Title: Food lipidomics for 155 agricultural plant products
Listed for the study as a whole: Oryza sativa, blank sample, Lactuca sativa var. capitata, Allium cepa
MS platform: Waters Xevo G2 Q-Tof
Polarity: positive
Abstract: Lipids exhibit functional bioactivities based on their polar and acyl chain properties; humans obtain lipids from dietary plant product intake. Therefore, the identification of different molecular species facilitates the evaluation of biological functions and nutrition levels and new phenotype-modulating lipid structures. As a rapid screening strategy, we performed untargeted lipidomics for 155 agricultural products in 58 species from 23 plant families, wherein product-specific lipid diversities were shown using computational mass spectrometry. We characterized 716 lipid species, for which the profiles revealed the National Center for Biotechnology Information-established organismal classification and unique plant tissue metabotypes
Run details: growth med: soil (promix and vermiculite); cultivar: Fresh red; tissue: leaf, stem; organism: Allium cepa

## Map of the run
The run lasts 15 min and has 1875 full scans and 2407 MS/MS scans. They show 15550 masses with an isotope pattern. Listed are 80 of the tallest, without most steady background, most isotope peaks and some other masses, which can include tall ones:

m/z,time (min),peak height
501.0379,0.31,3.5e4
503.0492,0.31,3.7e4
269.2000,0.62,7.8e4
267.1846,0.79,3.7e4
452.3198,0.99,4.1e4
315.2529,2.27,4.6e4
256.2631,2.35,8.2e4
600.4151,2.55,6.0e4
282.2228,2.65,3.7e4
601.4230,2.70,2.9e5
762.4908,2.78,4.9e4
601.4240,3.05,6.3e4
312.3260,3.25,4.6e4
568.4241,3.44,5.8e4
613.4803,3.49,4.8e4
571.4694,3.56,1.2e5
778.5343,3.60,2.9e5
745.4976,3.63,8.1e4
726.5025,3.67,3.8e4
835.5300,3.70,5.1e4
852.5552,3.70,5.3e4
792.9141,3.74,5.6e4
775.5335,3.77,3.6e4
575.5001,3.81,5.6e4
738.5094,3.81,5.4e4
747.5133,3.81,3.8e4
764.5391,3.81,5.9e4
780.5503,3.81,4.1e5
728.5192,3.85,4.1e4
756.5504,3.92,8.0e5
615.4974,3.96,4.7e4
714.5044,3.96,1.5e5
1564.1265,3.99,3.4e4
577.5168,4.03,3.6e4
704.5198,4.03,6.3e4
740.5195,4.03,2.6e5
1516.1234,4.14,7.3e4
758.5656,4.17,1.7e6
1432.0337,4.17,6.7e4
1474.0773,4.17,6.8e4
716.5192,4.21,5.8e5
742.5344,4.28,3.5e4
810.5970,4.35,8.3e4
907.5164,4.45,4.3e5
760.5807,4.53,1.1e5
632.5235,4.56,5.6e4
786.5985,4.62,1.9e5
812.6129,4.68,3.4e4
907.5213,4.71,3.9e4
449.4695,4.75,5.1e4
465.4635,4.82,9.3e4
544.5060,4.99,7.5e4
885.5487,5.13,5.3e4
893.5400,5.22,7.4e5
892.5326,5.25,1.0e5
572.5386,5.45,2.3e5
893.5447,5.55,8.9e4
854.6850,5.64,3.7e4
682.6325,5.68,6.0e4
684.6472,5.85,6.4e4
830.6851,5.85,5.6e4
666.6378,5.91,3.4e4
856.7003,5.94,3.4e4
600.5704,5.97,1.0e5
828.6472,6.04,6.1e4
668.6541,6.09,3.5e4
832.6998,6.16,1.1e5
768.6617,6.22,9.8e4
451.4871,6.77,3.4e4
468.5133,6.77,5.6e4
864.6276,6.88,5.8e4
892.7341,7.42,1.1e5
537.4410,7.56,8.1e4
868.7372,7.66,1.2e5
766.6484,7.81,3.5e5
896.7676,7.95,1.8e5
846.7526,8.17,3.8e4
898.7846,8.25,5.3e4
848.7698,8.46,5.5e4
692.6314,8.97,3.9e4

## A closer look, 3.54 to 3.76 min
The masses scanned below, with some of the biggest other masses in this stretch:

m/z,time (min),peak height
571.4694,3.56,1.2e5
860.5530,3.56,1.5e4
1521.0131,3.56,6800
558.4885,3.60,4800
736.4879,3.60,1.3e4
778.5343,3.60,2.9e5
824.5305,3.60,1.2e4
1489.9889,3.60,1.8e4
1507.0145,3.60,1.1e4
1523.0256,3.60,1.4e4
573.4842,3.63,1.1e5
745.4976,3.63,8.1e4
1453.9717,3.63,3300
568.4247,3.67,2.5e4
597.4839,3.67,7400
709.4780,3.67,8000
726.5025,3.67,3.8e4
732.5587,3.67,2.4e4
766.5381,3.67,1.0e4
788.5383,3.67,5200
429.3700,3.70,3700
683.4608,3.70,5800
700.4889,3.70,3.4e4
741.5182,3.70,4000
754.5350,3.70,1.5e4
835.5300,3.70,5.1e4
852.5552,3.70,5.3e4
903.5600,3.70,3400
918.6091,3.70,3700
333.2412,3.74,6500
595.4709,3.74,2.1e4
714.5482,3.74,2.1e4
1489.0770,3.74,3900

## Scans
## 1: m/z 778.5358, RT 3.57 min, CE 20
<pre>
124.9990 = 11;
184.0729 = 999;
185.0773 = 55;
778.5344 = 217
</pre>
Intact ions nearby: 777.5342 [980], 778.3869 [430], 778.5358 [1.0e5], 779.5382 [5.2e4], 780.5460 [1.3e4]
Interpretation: C44H77NO8P+; most likely C44H76NO8P as [M+H]+. No structure assigned. Confidence 0.96. Likely class: Glycerophospholipids.
Peak assignments: 184.0729 C5H15NO4P+; 778.5344 C44H77NO8P+ precursor

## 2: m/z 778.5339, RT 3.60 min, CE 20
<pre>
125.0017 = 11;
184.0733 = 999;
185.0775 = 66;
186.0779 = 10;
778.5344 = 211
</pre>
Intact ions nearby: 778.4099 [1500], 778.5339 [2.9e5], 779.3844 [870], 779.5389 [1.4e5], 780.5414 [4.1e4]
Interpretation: C44H77NO8P+; most likely C44H76NO8P as [M+H]+. No structure assigned. Confidence 0.96. Likely class: Glycerophospholipids.
Peak assignments: 184.0733 C5H15NO4P+; 778.5344 C44H77NO8P+ precursor

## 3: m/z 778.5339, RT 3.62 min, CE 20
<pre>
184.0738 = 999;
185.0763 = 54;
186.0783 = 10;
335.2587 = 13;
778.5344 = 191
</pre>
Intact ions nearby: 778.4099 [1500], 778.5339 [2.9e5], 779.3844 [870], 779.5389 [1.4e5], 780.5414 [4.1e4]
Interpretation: C44H77NO8P+; most likely C44H76NO8P as [M+H]+. No structure assigned. Confidence 0.92. Likely class: Glycerophospholipids.

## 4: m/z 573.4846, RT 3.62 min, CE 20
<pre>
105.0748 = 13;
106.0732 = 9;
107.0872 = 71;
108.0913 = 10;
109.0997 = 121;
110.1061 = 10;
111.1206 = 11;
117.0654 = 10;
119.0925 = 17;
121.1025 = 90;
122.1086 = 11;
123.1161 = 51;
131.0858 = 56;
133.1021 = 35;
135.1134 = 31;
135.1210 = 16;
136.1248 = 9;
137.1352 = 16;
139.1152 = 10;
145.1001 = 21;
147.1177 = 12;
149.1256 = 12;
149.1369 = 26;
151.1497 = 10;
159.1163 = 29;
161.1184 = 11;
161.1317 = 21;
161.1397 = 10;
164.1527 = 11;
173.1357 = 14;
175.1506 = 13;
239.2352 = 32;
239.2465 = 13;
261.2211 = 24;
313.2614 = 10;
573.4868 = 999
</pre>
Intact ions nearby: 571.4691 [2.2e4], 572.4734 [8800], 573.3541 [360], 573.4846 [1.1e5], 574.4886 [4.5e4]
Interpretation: Best ion formula, uncertain: C37H65O4+. This scan alone may not settle the call. Confidence 0.79.
Peak assignments: 107.0872 C8H11+; 109.0997 C8H13+; 121.1025 C9H13+; 123.1161 C9H15+; 131.0858 C10H11+; 133.1021 C10H13+; 145.1001 C11H13+; 147.1177 C11H15+; 151.1497 C11H19+; 159.1163 C12H15+; 161.1184 C8H17O3+; 161.1317 C12H17+; 239.2352 C16H31O+; 261.2211 C18H29O+; 573.4868 C37H65O4+ precursor

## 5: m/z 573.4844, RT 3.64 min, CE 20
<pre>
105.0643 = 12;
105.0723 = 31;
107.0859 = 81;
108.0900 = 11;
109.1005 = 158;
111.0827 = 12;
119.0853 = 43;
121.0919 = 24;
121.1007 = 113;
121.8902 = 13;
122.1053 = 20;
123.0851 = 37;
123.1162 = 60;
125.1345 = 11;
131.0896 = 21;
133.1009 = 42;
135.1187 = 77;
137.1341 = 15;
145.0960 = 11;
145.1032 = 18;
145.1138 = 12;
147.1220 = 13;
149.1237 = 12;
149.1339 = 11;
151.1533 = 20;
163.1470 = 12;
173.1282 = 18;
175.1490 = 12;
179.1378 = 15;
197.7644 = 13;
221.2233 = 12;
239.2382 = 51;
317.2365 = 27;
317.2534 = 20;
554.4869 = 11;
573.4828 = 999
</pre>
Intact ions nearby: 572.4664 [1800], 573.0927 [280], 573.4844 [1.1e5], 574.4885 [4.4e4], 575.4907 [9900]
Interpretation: Best ion formula, uncertain: C37H65O4+. This scan alone may not settle the call. Confidence 0.75.
Peak assignments: 107.0859 C8H11+; 109.1005 C8H13+; 119.0853 C9H11+; 121.1007 C9H13+; 123.1162 C9H15+; 133.1009 C10H13+; 137.1341 C10H17+; 149.1339 C11H17+; 163.1470 C12H19+; 175.1490 C13H19+; 239.2382 C16H31O+; 573.4828 C37H65O4+ precursor

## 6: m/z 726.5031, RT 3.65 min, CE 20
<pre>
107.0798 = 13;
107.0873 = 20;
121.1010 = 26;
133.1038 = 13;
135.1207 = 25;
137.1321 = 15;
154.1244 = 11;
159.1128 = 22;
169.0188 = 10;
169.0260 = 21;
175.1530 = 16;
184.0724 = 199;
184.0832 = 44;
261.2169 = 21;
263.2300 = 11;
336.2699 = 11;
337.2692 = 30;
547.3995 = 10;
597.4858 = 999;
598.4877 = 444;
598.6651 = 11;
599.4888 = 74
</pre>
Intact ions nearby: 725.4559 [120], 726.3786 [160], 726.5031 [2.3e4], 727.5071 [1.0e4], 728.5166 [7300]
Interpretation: Composition C40H73NO8P+; not identified further.

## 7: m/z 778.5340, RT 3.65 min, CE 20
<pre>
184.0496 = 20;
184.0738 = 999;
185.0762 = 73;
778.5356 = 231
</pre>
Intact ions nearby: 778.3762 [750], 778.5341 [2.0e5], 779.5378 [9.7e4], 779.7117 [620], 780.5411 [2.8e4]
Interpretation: C44H77NO8P+; most likely C44H76NO8P as [M+H]+. No structure assigned. Confidence 0.81. Likely class: Glycerophospholipids.

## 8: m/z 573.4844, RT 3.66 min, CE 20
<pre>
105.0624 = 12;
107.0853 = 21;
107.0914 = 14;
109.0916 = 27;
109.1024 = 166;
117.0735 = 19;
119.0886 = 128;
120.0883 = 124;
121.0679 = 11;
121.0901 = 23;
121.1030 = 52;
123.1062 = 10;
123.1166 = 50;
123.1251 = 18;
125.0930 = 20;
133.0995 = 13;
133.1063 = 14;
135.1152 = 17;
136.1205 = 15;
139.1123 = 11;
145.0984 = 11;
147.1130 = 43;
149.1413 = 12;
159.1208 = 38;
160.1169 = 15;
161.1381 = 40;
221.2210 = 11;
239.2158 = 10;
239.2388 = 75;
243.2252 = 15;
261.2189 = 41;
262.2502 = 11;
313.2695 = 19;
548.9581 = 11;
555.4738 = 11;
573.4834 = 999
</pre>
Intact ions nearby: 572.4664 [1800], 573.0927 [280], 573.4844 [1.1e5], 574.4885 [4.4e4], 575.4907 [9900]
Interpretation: Best ion formula, uncertain: C37H65O4+. This scan alone may not settle the call.

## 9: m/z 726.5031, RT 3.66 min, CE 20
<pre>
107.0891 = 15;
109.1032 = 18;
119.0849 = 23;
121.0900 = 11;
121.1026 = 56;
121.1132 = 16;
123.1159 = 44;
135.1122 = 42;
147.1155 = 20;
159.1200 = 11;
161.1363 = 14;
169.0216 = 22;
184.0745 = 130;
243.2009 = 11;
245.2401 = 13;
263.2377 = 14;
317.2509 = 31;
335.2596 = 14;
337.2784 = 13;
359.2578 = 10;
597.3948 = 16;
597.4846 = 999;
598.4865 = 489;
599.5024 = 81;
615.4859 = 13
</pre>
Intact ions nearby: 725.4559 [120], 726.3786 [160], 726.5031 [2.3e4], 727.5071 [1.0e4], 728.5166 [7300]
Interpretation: Composition C40H73NO8P+; not identified further.

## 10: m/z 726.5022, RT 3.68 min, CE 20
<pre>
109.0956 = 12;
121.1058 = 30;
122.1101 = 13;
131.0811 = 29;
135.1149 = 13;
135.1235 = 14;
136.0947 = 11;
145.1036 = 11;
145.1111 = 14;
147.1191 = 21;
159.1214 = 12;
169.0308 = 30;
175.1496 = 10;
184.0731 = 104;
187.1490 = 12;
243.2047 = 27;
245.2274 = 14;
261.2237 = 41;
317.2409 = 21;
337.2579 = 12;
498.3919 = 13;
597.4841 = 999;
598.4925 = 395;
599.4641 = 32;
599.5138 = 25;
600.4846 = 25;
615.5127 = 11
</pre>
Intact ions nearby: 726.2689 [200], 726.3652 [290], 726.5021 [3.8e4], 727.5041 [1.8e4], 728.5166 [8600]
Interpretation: Composition C40H73NO8P+; not identified further.

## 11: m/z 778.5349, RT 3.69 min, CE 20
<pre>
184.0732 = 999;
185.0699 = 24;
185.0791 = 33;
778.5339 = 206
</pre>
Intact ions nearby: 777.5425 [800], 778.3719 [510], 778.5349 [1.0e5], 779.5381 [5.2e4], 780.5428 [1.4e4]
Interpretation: C44H77NO8P+; most likely C44H76NO8P as [M+H]+. No structure assigned. Confidence 0.81. Likely class: Glycerophospholipids.
Peak assignments: 184.0732 C5H15NO4P+; 778.5339 C44H77NO8P+ precursor

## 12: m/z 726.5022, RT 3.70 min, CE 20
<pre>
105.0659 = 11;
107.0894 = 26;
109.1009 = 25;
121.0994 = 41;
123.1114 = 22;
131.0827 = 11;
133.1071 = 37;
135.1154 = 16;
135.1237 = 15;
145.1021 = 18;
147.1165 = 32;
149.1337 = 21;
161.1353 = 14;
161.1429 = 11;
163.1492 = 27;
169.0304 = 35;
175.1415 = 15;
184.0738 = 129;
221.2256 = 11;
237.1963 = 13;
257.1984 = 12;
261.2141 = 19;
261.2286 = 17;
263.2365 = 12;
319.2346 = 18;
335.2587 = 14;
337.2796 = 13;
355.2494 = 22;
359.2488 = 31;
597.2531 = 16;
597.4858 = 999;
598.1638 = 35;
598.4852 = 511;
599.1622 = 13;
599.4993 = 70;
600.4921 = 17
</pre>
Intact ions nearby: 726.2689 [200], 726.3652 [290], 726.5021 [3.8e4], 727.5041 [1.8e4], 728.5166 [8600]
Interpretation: Composition C40H73NO8P+; not identified further.

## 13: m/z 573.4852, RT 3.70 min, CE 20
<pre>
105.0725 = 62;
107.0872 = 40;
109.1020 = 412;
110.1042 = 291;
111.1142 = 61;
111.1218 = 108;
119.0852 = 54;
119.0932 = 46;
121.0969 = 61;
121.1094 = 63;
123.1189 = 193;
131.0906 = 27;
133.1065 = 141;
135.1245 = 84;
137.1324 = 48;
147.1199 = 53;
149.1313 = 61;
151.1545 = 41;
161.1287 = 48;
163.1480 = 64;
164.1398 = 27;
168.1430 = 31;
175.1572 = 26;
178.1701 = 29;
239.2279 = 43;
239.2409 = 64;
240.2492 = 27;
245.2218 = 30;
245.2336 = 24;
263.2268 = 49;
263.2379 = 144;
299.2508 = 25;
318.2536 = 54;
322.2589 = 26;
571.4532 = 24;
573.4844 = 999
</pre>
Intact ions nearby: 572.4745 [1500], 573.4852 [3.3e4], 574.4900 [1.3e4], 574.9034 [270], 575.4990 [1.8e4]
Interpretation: Best ion formula, uncertain: C37H65O4+. This scan alone may not settle the call.

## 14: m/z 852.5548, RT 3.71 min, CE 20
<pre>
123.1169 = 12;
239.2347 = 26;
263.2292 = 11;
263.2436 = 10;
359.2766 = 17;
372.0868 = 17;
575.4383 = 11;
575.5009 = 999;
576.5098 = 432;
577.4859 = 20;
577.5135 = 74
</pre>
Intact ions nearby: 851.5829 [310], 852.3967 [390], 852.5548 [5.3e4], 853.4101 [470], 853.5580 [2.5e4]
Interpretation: Best ion formula, uncertain: C43H83NO13P+. Confidence 0.85.

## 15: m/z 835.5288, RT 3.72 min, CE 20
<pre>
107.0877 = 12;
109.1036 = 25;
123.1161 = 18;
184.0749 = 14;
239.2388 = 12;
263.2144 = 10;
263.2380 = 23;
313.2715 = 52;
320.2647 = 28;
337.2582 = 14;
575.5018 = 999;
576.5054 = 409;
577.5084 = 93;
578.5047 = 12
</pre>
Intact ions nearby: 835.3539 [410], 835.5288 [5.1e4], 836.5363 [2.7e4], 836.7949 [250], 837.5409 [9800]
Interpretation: A weak lead: PI 34:2, C43H79O13P, [M+H]+. Confidence 0.64.
Peak assignments: 313.2715 C19H37O3+

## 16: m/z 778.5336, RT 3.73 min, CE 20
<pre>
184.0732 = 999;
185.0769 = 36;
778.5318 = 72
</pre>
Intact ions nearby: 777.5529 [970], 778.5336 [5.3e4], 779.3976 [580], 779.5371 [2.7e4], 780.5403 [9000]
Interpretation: C44H77NO8P+; most likely C44H76NO8P as [M+H]+. No structure assigned. Confidence 0.81.
Peak assignments: 184.0732 C5H15NO4P+; 778.5318 C44H77NO8P+ precursor

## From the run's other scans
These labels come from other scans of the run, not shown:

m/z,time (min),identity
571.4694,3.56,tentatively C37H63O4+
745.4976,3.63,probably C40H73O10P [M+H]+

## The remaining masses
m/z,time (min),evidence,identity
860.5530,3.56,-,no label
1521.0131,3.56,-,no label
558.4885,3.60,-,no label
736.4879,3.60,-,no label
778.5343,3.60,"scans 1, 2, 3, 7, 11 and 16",probably C44H76NO8P [M+H]+
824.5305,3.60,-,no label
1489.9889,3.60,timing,probably [2M+H]+ of the molecule that gives 745.4976 (C40H73O10P)
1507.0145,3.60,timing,probably [2M+NH4]+ of the molecule that gives 745.4976 (C40H73O10P)
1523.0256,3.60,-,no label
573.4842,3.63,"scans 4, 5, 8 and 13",tentatively C37H65O4+
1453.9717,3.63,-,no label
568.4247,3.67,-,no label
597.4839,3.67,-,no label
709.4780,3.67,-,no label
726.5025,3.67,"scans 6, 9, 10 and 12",probably C40H73NO8P+
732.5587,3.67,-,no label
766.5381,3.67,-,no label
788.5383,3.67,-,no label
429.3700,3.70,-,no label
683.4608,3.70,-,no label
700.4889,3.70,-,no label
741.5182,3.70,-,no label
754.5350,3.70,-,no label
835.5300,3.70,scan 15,"tentatively PI 34:2, C43H79O13P [M+H]+"
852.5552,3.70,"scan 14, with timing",probably [M+NH4]+ of the molecule that gives 835.5300 (tentatively PI 34:2)
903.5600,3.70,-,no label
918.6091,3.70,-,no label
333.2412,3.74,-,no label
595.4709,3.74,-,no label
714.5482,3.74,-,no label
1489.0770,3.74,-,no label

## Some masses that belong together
- At 3.63 min, 3 masses probably come from one molecule, C40H73O10P: 745.4976 [M+H]+, 1489.9889 [2M+H]+ and 1507.0145 [2M+NH4]+.
- At 3.70 min, 2 masses probably come from one molecule, tentatively PI 34:2 (C43H79O13P): 835.5300 [M+H]+ and 852.5552 [M+NH4]+.